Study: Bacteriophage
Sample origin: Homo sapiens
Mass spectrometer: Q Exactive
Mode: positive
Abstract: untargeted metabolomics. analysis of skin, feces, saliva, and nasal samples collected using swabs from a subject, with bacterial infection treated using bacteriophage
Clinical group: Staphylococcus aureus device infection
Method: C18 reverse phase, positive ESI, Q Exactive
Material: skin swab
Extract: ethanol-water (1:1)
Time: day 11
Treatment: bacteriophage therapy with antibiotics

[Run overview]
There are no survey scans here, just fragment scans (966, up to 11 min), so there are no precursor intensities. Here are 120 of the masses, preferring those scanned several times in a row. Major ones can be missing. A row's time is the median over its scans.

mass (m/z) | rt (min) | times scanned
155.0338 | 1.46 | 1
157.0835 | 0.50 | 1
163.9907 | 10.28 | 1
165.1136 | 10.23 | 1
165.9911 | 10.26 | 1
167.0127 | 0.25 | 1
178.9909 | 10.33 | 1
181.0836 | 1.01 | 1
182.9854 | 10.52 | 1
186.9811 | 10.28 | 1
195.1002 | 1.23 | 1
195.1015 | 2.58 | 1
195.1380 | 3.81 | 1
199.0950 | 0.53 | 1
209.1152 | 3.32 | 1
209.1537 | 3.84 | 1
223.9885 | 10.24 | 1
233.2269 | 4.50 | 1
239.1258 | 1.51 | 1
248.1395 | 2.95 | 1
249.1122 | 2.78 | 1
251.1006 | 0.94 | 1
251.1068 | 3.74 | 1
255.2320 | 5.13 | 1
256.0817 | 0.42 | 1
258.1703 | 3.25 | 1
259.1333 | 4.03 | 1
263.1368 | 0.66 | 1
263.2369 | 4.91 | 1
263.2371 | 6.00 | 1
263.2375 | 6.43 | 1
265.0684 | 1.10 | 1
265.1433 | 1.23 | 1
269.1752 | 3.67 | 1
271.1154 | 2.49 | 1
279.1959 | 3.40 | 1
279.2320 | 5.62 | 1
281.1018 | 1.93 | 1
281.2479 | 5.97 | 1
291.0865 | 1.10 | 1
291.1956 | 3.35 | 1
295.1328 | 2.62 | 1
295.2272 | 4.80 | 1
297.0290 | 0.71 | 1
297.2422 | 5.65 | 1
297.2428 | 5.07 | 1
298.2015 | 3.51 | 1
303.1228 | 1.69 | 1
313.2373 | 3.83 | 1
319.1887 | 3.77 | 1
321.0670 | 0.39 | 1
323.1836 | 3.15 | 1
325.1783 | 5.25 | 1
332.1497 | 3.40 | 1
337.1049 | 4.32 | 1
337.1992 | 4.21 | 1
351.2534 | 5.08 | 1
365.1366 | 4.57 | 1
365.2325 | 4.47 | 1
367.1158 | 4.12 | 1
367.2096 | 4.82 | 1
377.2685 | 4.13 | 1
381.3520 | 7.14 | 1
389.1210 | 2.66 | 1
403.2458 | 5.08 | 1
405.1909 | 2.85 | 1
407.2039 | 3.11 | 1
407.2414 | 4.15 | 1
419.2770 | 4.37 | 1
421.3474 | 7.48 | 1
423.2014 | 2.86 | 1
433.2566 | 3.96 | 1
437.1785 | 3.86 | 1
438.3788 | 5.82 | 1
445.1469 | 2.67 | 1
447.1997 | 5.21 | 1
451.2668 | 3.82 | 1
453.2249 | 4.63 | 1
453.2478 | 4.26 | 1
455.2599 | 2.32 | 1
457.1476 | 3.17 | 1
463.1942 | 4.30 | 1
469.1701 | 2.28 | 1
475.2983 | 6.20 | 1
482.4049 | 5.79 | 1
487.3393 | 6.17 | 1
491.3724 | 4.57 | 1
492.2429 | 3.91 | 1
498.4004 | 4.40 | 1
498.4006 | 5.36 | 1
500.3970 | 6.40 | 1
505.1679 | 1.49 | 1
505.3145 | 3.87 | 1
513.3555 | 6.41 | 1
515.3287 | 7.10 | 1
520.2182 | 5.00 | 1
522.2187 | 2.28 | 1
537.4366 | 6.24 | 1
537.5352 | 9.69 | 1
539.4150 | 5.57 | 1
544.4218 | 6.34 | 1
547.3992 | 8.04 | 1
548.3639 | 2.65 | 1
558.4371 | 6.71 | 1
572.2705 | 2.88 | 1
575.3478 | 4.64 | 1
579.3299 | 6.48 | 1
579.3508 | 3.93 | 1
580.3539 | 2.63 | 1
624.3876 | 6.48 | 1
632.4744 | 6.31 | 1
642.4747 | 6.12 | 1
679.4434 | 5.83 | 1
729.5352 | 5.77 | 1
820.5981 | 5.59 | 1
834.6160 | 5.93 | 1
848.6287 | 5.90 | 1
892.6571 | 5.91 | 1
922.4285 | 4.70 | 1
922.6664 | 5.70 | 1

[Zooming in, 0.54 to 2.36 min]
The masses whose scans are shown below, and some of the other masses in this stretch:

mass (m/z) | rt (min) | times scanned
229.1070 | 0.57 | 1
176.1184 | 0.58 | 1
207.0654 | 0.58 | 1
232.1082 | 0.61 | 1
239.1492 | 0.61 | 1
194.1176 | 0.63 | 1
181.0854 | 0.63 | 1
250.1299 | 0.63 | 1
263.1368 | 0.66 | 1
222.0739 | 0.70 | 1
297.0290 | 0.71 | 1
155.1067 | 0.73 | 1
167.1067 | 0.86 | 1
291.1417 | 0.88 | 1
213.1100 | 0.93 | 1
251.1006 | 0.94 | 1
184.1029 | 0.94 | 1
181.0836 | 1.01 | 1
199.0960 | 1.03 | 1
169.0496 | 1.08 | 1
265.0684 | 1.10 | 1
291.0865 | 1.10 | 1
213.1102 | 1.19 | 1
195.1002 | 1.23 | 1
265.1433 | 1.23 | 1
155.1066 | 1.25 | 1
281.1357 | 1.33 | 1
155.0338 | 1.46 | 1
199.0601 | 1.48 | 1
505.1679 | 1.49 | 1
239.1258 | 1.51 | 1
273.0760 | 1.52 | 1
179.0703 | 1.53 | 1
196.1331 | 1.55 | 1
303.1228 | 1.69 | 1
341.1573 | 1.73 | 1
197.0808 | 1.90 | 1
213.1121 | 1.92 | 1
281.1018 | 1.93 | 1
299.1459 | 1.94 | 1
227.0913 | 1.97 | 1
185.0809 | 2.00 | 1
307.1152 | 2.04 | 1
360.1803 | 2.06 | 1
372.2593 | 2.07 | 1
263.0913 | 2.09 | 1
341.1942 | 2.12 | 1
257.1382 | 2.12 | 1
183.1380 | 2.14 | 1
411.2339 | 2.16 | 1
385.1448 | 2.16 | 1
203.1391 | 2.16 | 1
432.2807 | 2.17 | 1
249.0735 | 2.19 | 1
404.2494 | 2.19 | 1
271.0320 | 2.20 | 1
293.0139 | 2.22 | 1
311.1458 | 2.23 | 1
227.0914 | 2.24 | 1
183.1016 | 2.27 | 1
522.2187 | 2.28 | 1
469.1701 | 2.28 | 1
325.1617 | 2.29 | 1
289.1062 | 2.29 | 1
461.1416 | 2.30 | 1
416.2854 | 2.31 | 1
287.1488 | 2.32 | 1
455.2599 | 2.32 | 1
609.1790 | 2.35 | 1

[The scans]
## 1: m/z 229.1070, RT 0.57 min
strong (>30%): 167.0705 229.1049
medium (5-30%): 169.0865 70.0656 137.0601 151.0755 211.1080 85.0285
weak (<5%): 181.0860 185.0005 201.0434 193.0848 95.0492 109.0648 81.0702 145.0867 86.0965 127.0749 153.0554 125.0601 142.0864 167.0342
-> Losses from the precursor: C2H4O2 to 169.0865. Fragments with one fitting formula: 169.0865 C9H13O3+, 137.0601 C8H9O2+, 85.0285 C4H5O2+, 70.0656 C4H8N+.

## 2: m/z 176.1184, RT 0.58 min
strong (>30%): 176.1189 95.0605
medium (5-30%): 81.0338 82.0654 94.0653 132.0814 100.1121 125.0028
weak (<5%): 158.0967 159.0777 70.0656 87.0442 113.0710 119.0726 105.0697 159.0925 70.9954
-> Ion C10H14N3+, likely [M+H]+ of C10H13N3; structure open.
Peaks: m/z 176.1189 C10H14N3+ precursor; m/z 159.0925 C10H11N2+; m/z 132.0814 C9H10N+; m/z 105.0697 C8H9+; m/z 95.0605 C5H7N2+; m/z 94.0653 C6H8N+; m/z 82.0654 C5H8N+; m/z 70.0656 C4H8N+

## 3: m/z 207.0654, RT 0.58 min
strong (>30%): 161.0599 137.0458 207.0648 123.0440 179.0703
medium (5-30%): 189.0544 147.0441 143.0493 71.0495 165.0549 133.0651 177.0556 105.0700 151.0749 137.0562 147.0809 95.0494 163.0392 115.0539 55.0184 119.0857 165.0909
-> Ion C11H11O4+, likely [M+H]+ of C11H10O4; structure open.
Peaks: m/z 207.0648 C11H11O4+ precursor; m/z 189.0544 C11H9O3+; m/z 179.0703 C10H11O3+; m/z 177.0556 C10H9O3+; m/z 165.0549 C9H9O3+; m/z 163.0392 C9H7O3+; m/z 161.0599 C10H9O2+; m/z 151.0749 C9H11O2+; m/z 147.0441 C9H7O2+; m/z 143.0493 C10H7O+; m/z 133.0651 C9H9O+; m/z 123.0440 C7H7O2+; m/z 119.0857 C9H11+; m/z 115.0539 C9H7+; m/z 105.0700 C8H9+; m/z 95.0494 C6H7O+; m/z 71.0495 C4H7O+; m/z 55.0184 C3H3O+

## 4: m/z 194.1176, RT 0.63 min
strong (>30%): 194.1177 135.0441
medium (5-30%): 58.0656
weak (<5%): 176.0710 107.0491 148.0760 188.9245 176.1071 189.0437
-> [M]+ of C11H16NO2; a weak lead is (4-carboxyphenyl)methyl-trimethylazanium, C[N+](C)(C)Cc1ccc(C(=O)O)cc1 or something close to it.
Peaks: m/z 194.1177 C11H16NO2+ precursor; m/z 176.1071 C11H14NO+; m/z 148.0760 C9H10NO+; m/z 135.0441 C8H7O2+; m/z 107.0491 C7H7O+; m/z 58.0656 C3H8N+
Candidates for C11H16NO2 [M]+, with the chance of each: (4-carboxyphenyl)methyl-trimethylazanium, C[N+](C)(C)Cc1ccc(C(=O)O)cc1 50%; (3-carboxyphenyl)methyl-trimethylazanium, C[N+](C)(C)Cc1cccc(C(=O)O)c1 6%; none of these 44%

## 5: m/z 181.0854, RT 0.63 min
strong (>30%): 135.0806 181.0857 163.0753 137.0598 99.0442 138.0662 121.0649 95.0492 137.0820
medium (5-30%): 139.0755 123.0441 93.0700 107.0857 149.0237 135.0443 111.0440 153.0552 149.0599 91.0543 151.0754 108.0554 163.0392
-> Ion C10H13O3+, likely [M+H]+ of C10H12O3; structure open.
Peaks: m/z 181.0857 C10H13O3+ precursor; m/z 163.0753 C10H11O2+; m/z 153.0552 C8H9O3+; m/z 151.0754 C9H11O2+; m/z 149.0599 C9H9O2+; m/z 139.0755 C8H11O2+; m/z 137.0598 C8H9O2+; m/z 135.0806 C9H11O+; m/z 135.0443 C8H7O2+; m/z 123.0441 C7H7O2+; m/z 121.0649 C8H9O+; m/z 111.0440 C6H7O2+; m/z 107.0857 C8H11+; m/z 99.0442 C5H7O2+; m/z 95.0492 C6H7O+; m/z 93.0700 C7H9+; m/z 91.0543 C7H7+
Candidates for C10H12O3 [M+H]+, with the chance of each: Coniferyl alcohol, COc1cc(C=CCO)ccc1O 6%; none of these 94%

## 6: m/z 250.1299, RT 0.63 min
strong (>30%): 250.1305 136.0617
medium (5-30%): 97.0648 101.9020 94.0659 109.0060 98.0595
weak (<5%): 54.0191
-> Ion C11H16N5O2+, likely [M+H]+ of C11H15N5O2; structure open. This scan alone may not settle the call.
Peaks: m/z 250.1305 C11H16N5O2+ precursor; m/z 136.0617 C5H6N5+; m/z 98.0595 C5H8NO+; m/z 97.0648 C6H9O+; m/z 94.0659 C6H8N+

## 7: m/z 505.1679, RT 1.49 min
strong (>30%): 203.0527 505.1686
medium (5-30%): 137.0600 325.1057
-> Putatively Hovetrichoside A (C23H30O11, [M+Na]+): COc1cc(C(CO)C(OC2OC(CO)C(O)C(O)C2O)c2ccc(O)c(OC)c2)ccc1O Regioisomers cannot be ruled out by MS2. Belongs to Phenylpropanoids and polyketides > Stilbenes.
Peaks: m/z 505.1686 C23H30NaO11+ precursor; m/z 325.1057 C17H18NaO5+; m/z 203.0527 C6H12NaO6+; m/z 137.0600 C8H9O2+

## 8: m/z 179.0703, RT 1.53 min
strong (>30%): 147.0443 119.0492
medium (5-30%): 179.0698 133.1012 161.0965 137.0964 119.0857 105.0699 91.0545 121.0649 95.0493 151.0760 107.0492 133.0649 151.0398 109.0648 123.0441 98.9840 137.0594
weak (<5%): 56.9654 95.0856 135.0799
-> [M+H]+ of C10H10O3; a weak lead is Methyl 4-hydroxycinnamate, COC(=O)C=Cc1ccc(O)cc1 or something close to it.
Peaks: m/z 179.0698 C10H11O3+ precursor; m/z 151.0760 C9H11O2+; m/z 151.0398 C8H7O3+; m/z 147.0443 C9H7O2+; m/z 137.0594 C8H9O2+; m/z 135.0799 C9H11O+; m/z 133.0649 C9H9O+; m/z 123.0441 C7H7O2+; m/z 121.0649 C8H9O+; m/z 119.0492 C8H7O+; m/z 109.0648 C7H9O+; m/z 107.0492 C7H7O+; m/z 105.0699 C8H9+; m/z 95.0856 C7H11+; m/z 95.0493 C6H7O+; m/z 91.0545 C7H7+
Candidates for C10H10O3 [M+H]+, with the chance of each: Methyl 4-hydroxycinnamate, COC(=O)C=Cc1ccc(O)cc1 39%; Coniferyl aldehyde, COc1cc(C=CC=O)ccc1O 7%; none of these 54%

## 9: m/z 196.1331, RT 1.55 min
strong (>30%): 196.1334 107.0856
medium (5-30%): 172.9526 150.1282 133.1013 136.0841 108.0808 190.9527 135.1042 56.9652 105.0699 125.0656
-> Ion formula C11H18NO2+; adduct and structure open.
Peaks: m/z 196.1334 C11H18NO2+ precursor; m/z 150.1282 C10H16N+; m/z 135.1042 C9H13N+•; m/z 133.1013 C10H13+; m/z 108.0808 C7H10N+; m/z 107.0856 C8H11+; m/z 105.0699 C8H9+

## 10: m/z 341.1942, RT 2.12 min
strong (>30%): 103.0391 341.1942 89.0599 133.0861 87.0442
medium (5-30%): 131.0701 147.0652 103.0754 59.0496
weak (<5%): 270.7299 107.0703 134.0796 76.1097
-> Fragments with one fitting formula: 133.0861 C6H13O3+, 131.0701 C6H11O3+, 103.0754 C5H11O2+, 103.0391 C4H7O3+, 89.0599 C4H9O2+, 87.0442 C4H7O2+, 59.0496 C3H7O+. Possible markers: 133.0861 (polyethylene glycol unit), 89.0599 (polyethylene glycol unit).

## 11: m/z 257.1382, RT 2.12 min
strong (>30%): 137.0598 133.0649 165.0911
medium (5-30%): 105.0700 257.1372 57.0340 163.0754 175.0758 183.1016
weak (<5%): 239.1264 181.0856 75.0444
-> Tentatively 2-[4-(3-Hydroxypropyl)-2-methoxyphenoxy]-1,3-propanediol, COc1cc(CCCO)ccc1OC(CO)CO (C13H20O5, [M+H]+). Likely class: Phenol ethers.
Peaks: m/z 257.1372 C13H21O5+ precursor; m/z 183.1016 C10H15O3+; m/z 175.0758 C11H11O2+; m/z 165.0911 C10H13O2+; m/z 163.0754 C10H11O2+; m/z 137.0598 C8H9O2+; m/z 133.0649 C9H9O+; m/z 105.0700 C8H9+; m/z 57.0340 C3H5O+
Candidates for C13H20O5 [M+H]+, with the chance of each: 2-[4-(3-Hydroxypropyl)-2-methoxyphenoxy]-1,3-propanediol, COc1cc(CCCO)ccc1OC(CO)CO 65%; none of these 35%

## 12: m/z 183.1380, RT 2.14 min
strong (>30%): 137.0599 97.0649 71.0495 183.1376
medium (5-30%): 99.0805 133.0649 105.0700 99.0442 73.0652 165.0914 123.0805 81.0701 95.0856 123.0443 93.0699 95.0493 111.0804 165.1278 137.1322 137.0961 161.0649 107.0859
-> Ion C11H19O2+, likely [M+H]+ of C11H18O2; structure open.
Peaks: m/z 183.1376 C11H19O2+ precursor; m/z 165.1278 C11H17O+; m/z 137.1322 C10H17+; m/z 137.0961 C9H13O+; m/z 123.0805 C8H11O+; m/z 111.0804 C7H11O+; m/z 107.0859 C8H11+; m/z 105.0700 C8H9+; m/z 99.0805 C6H11O+; m/z 99.0442 C5H7O2+; m/z 97.0649 C6H9O+; m/z 95.0856 C7H11+; m/z 95.0493 C6H7O+; m/z 93.0699 C7H9+; m/z 81.0701 C6H9+; m/z 73.0652 C4H9O+; m/z 71.0495 C4H7O+

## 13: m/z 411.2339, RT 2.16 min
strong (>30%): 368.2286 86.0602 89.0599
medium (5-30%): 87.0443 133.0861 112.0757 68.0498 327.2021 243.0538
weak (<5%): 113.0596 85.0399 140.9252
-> Losses from the precursor: HNCO to 368.2286. Formula candidates: C17H35N2O9+, score 0.65. If C17H35N2O9+: fragments: 368.2286 C16H34NO8+, 327.2021 C14H31O8+, 133.0861 C6H13O3+, 113.0596 C6H9O2+, 112.0757 C6H10NO+, 89.0599 C4H9O2+, 87.0443 C4H7O2+, 86.0602 C4H8NO+, 68.0498 C4H6N+.

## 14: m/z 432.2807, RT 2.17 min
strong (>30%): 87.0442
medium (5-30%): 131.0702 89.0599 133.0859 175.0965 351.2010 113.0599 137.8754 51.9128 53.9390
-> [M+NH4]+ of C18H38O10, probably Nonaethylene glycol, OCCOCCOCCOCCOCCOCCOCCOCCOCCO. Likely class: Organooxygen compounds.
Peaks: m/z 351.2010 C16H31O8+; m/z 175.0965 C8H15O4+; m/z 133.0859 C6H13O3+ from *CCOCCOCCO; m/z 131.0702 C6H11O3+; m/z 113.0599 C6H9O2+; m/z 89.0599 C4H9O2+ from *CCOCCO; m/z 87.0442 C4H7O2+
Candidates for C18H38O10 [M+NH4]+, with the chance of each: Nonaethylene glycol, OCCOCCOCCOCCOCCOCCOCCOCCOCCO 78%; none of these 22%

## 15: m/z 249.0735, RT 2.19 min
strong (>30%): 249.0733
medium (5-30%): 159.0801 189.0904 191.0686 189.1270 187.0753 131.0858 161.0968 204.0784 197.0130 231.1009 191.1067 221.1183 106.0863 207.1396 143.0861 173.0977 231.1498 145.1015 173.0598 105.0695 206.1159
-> Ion formula probably C11H14NaO5+. This scan alone may not settle the call.

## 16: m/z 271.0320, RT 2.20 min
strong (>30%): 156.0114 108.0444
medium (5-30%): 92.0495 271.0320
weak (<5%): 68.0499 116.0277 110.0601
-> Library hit: sulfamethizole; C9H10N4O2S2; [M+H]+; Cc1nnc(NS(=O)(=O)c2ccc(N)cc2)s1. Stereochemistry is not determined. Belongs to Benzene and substituted derivatives.
Peaks: m/z 271.0320 C9H11N4O2S2+ precursor; m/z 156.0114 C6H6NO2S+ from *S(=O)(=O)c1ccc(N)cc1; m/z 116.0277 C3H6N3S+; m/z 110.0601 C6H8NO+; m/z 108.0444 C6H6NO+; m/z 92.0495 C6H6N+ from *c1ccc(N)cc1

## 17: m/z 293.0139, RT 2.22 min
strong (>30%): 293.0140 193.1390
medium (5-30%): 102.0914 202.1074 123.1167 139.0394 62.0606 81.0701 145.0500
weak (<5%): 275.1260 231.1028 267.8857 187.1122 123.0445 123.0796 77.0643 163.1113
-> Comes out with scan 16, and together they fit one molecule, C9H10N4O2S2, as [M+H]+ there and [M+Na]+ here. That would make the ion C9H10N4NaO2S2+.

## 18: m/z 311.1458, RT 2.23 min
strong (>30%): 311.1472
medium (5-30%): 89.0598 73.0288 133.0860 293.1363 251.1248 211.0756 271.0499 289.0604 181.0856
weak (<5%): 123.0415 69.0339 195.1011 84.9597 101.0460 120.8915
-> Ion formula probably C14H24NaO6+.
Peaks: m/z 311.1472 C14H24NaO6+ precursor; m/z 293.1363 C14H22NaO5+; m/z 251.1248 C12H20NaO4+; m/z 195.1011 C11H15O3+; m/z 181.0856 C10H13O3+; m/z 133.0860 C6H13O3+; m/z 123.0415 C5H8NaO2+; m/z 89.0598 C4H9O2+; m/z 73.0288 C3H5O2+; m/z 69.0339 C4H5O+

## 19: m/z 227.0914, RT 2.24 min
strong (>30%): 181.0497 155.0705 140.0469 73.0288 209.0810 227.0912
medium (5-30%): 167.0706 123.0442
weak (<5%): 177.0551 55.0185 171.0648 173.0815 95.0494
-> [M+H]+ of C11H14O5, probably COc1cc(C(=O)CCO)cc(OC)c1O.
Peaks: m/z 227.0912 C11H15O5+ precursor; m/z 209.0810 C11H13O4+; m/z 181.0497 C9H9O4+; m/z 177.0551 C10H9O3+; m/z 167.0706 C9H11O3+; m/z 155.0705 C8H11O3+ from *c1cc(OC)c(O)c(OC)c1; m/z 140.0469 C7H8O3+•; m/z 123.0442 C7H7O2+; m/z 73.0288 C3H5O2+; m/z 55.0185 C3H3O+
Candidates for C11H14O5 [M+H]+, with the chance of each: COc1cc(C(=O)CCO)cc(OC)c1O 73%; none of these 27%

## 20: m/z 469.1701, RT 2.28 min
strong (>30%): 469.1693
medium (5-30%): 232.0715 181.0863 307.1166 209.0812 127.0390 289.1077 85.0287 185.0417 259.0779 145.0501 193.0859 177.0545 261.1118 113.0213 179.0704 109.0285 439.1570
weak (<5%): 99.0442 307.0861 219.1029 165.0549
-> [M+Na]+ of C20H30O11; a weak lead is COc1cc(C=CCO)cc(OC)c1OC(CO)COC1OC(CO)C(O)C(O)C1O or something close to it.
Peaks: m/z 469.1693 C20H30NaO11+ precursor; m/z 439.1570 C19H28NaO10+; m/z 307.1166 C14H20NaO6+; m/z 261.1118 C15H17O4+; m/z 232.0715 C11H13NaO4+•; m/z 209.0812 C11H13O4+; m/z 193.0859 C11H13O3+; m/z 185.0417 C6H10NaO5+; m/z 181.0863 C10H13O3+; m/z 179.0704 C10H11O3+; m/z 177.0545 C10H9O3+; m/z 165.0549 C9H9O3+; m/z 145.0501 C6H9O4+; m/z 127.0390 C6H7O3+; m/z 113.0213 C3H6NaO3+; m/z 109.0285 C6H5O2+; m/z 99.0442 C5H7O2+; m/z 85.0287 C4H5O2+

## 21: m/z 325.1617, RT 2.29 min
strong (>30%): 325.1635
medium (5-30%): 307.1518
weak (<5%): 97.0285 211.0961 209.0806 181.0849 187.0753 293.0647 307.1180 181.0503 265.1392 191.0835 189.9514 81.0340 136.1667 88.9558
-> Ion C15H26NaO6+, likely [M+Na]+ of C15H26O6; structure open. This scan alone may not settle the call.
Peaks: m/z 325.1635 C15H26NaO6+ precursor; m/z 307.1518 C15H24NaO5+; m/z 211.0961 C11H15O4+; m/z 187.0753 C12H11O2+; m/z 97.0285 C5H5O2+; m/z 81.0340 C5H5O+

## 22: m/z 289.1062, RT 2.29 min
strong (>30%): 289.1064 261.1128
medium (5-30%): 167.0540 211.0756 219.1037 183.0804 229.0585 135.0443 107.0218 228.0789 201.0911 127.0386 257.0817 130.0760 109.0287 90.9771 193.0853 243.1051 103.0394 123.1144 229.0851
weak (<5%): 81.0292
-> Ion formula probably C16H17O5+. This scan alone may not settle the call.
Peaks: m/z 289.1064 C16H17O5+ precursor; m/z 261.1128 C15H17O4+; m/z 257.0817 C15H13O4+; m/z 228.0789 C14H12O3+•; m/z 211.0756 C14H11O2+; m/z 201.0911 C13H13O2+; m/z 193.0853 C11H13O3+; m/z 183.0804 C13H11O+; m/z 135.0443 C8H7O2+; m/z 127.0386 C6H7O3+; m/z 109.0287 C6H5O2+; m/z 103.0394 C4H7O3+
Candidates for C16H16O5 [M+H]+, with the chance of each: (3,4-dimethoxyphenyl) 4-methoxybenzoate, COc1ccc(C(=O)Oc2ccc(OC)c(OC)c2)cc1 8%; 4-(2,4-dimethoxyphenoxy)-3-methoxybenzaldehyde, COc1ccc(Oc2ccc(C=O)cc2OC)c(OC)c1 3%; none of these 89%

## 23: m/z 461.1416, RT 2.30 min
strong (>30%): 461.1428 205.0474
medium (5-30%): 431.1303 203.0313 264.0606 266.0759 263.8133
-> Ion C21H26NaO10+, likely [M+Na]+ of C21H26O10; structure open.
Peaks: m/z 461.1428 C21H26NaO10+ precursor; m/z 431.1303 C20H24NaO9+; m/z 266.0759 C11H15NaO6+•; m/z 264.0606 C11H13NaO6+•; m/z 205.0474 C9H10NaO4+; m/z 203.0313 C9H8NaO4+
Candidates for C21H26O10 [M+Na]+, with the chance of each: COc1cc(C(O)C(CO)Oc2c(OC)cc(C(=O)C(O)CO)cc2OC)ccc1O (in silico) 16%; none of these 84%

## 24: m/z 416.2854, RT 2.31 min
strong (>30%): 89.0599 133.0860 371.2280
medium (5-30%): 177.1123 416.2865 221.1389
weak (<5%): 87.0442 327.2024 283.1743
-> Ion C18H42NO9+, likely [M+NH4]+ of C18H38O9; structure open. Likely class: Organooxygen compounds.
Peaks: m/z 416.2865 C18H42NO9+ precursor; m/z 371.2280 C16H35O9+; m/z 221.1389 C10H21O5+; m/z 177.1123 C8H17O4+; m/z 133.0860 C6H13O3+; m/z 89.0599 C4H9O2+
Candidates for C18H38O9 [M+NH4]+, with the chance of each: 3,6,9,12,15,18,21,24-octaoxahexacosan-1-ol, CCOCCOCCOCCOCCOCCOCCOCCOCCO 41%; none of these 59%

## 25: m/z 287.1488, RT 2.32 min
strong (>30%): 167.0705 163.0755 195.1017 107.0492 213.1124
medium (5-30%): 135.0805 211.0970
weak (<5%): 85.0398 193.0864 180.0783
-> Tentatively COc1cc(CCCO)cc(OC)c1OC(CO)CO (C14H22O6, [M+H]+). Likely class: Benzene and substituted derivatives.
Peaks: m/z 213.1124 C11H17O4+; m/z 211.0970 C11H15O4+; m/z 195.1017 C11H15O3+; m/z 167.0705 C9H11O3+; m/z 135.0805 C9H11O+; m/z 107.0492 C7H7O+
Candidates for C14H22O6 [M+H]+, with the chance of each: COc1cc(CCCO)cc(OC)c1OC(CO)CO 68%; none of these 32%

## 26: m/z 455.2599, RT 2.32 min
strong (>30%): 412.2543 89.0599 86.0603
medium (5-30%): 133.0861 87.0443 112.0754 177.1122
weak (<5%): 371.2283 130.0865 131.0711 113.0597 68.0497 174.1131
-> Losses from the precursor: HNCO to 412.2543. Fragments with one fitting formula: 133.0861 C6H13O3+, 89.0599 C4H9O2+, 87.0443 C4H7O2+, 86.0603 C4H8NO+. Possible markers: 133.0861 (polyethylene glycol unit), 89.0599 (polyethylene glycol unit). Formula candidates: C19H39N2O10+, score 0.47.

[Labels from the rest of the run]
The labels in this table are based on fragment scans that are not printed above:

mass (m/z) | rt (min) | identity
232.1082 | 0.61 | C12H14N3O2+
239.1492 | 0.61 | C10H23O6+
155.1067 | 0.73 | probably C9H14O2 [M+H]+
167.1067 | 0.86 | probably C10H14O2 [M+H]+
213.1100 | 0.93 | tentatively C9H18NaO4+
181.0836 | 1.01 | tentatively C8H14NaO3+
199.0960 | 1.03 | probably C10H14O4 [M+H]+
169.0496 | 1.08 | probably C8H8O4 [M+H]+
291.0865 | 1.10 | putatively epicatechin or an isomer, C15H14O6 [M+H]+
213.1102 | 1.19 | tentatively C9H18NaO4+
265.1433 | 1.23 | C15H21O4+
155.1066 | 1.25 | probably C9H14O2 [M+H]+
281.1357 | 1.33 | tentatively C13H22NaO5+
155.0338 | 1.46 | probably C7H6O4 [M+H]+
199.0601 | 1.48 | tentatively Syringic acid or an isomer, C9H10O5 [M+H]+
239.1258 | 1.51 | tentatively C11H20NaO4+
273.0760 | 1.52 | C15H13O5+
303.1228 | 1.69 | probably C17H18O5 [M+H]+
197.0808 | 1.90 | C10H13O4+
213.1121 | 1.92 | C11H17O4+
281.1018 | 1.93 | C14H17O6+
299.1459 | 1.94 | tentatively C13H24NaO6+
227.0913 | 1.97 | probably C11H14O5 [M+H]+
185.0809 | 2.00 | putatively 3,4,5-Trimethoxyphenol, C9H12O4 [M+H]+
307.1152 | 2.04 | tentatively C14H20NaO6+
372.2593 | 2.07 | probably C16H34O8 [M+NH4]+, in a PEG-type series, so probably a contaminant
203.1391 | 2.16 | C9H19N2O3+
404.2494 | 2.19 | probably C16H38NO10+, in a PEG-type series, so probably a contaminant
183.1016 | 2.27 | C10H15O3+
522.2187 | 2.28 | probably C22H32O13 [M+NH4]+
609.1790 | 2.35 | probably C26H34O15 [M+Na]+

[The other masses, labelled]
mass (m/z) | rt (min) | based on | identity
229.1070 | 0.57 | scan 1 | no label
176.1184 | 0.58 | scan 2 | probably C10H13N3 [M+H]+
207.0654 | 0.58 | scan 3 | probably C11H10O4 [M+H]+
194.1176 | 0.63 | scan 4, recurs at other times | tentatively (4-carboxyphenyl)methyl-trimethylazanium or an isomer, C11H16NO2 [M]+, usually a lab contaminant (perhaps background, or a peak's tail)
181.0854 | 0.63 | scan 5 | probably C10H12O3 [M+H]+
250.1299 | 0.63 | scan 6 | probably C11H15N5O2 [M+H]+
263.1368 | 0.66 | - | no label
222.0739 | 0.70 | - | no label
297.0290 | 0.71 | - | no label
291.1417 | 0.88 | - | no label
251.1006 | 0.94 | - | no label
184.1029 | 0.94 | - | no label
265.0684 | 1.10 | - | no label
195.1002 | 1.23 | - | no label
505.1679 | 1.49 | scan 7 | putatively Hovetrichoside A or an isomer, C23H30O11 [M+Na]+
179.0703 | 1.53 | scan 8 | tentatively Methyl 4-hydroxycinnamate or an isomer, C10H10O3 [M+H]+
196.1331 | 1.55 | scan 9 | C11H18NO2+
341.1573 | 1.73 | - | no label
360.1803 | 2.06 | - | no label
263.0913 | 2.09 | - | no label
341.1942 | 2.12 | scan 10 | no label
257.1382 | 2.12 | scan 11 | tentatively 2-[4-(3-Hydroxypropyl)-2-methoxyphenoxy]-1,3-propanediol, C13H20O5 [M+H]+
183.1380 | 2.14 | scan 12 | probably C11H18O2 [M+H]+
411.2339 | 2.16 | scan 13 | no label
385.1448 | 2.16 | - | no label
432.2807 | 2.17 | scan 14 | likely Nonaethylene glycol, C18H38O10 [M+NH4]+, usually a lab contaminant
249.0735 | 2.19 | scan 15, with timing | probably [M+Na]+ of the molecule that gives 227.0914 (likely COc1cc(C(=O)CCO)cc(OC)c1O)
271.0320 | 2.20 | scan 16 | putatively sulfamethizole, C9H10N4O2S2 [M+H]+, often an added standard
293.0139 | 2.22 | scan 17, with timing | probably [M+Na]+ of the molecule that gives 271.0320 (putatively sulfamethizole), often an added standard
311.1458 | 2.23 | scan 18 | tentatively C14H24NaO6+
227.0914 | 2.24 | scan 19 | likely COc1cc(C(=O)CCO)cc(OC)c1O, C11H14O5 [M+H]+
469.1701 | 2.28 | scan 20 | tentatively COc1cc(C=CCO)cc(OC)c1OC(CO)COC1OC(CO)C(O)C(O)C1O or an isomer, C20H30O11 [M+Na]+
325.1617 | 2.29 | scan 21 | probably C15H26O6 [M+Na]+
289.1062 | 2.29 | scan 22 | tentatively C16H17O5+
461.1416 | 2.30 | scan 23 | probably C21H26O10 [M+Na]+
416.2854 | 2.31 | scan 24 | probably C18H38O9 [M+NH4]+, in a PEG-type series, so probably a contaminant
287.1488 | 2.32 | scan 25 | tentatively COc1cc(CCCO)cc(OC)c1OC(CO)CO, C14H22O6 [M+H]+
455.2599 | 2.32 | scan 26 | no label

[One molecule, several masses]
- At 2.20 min, 2 masses probably come from one molecule, putatively sulfamethizole (C9H10N4O2S2), often an added standard: 271.0320 [M+H]+ and 293.0139 [M+Na]+.
- At 2.24 min, 2 masses probably come from one molecule, likely COc1cc(C(=O)CCO)cc(OC)c1O (C11H14O5): 227.0914 [M+H]+ and 249.0735 [M+Na]+.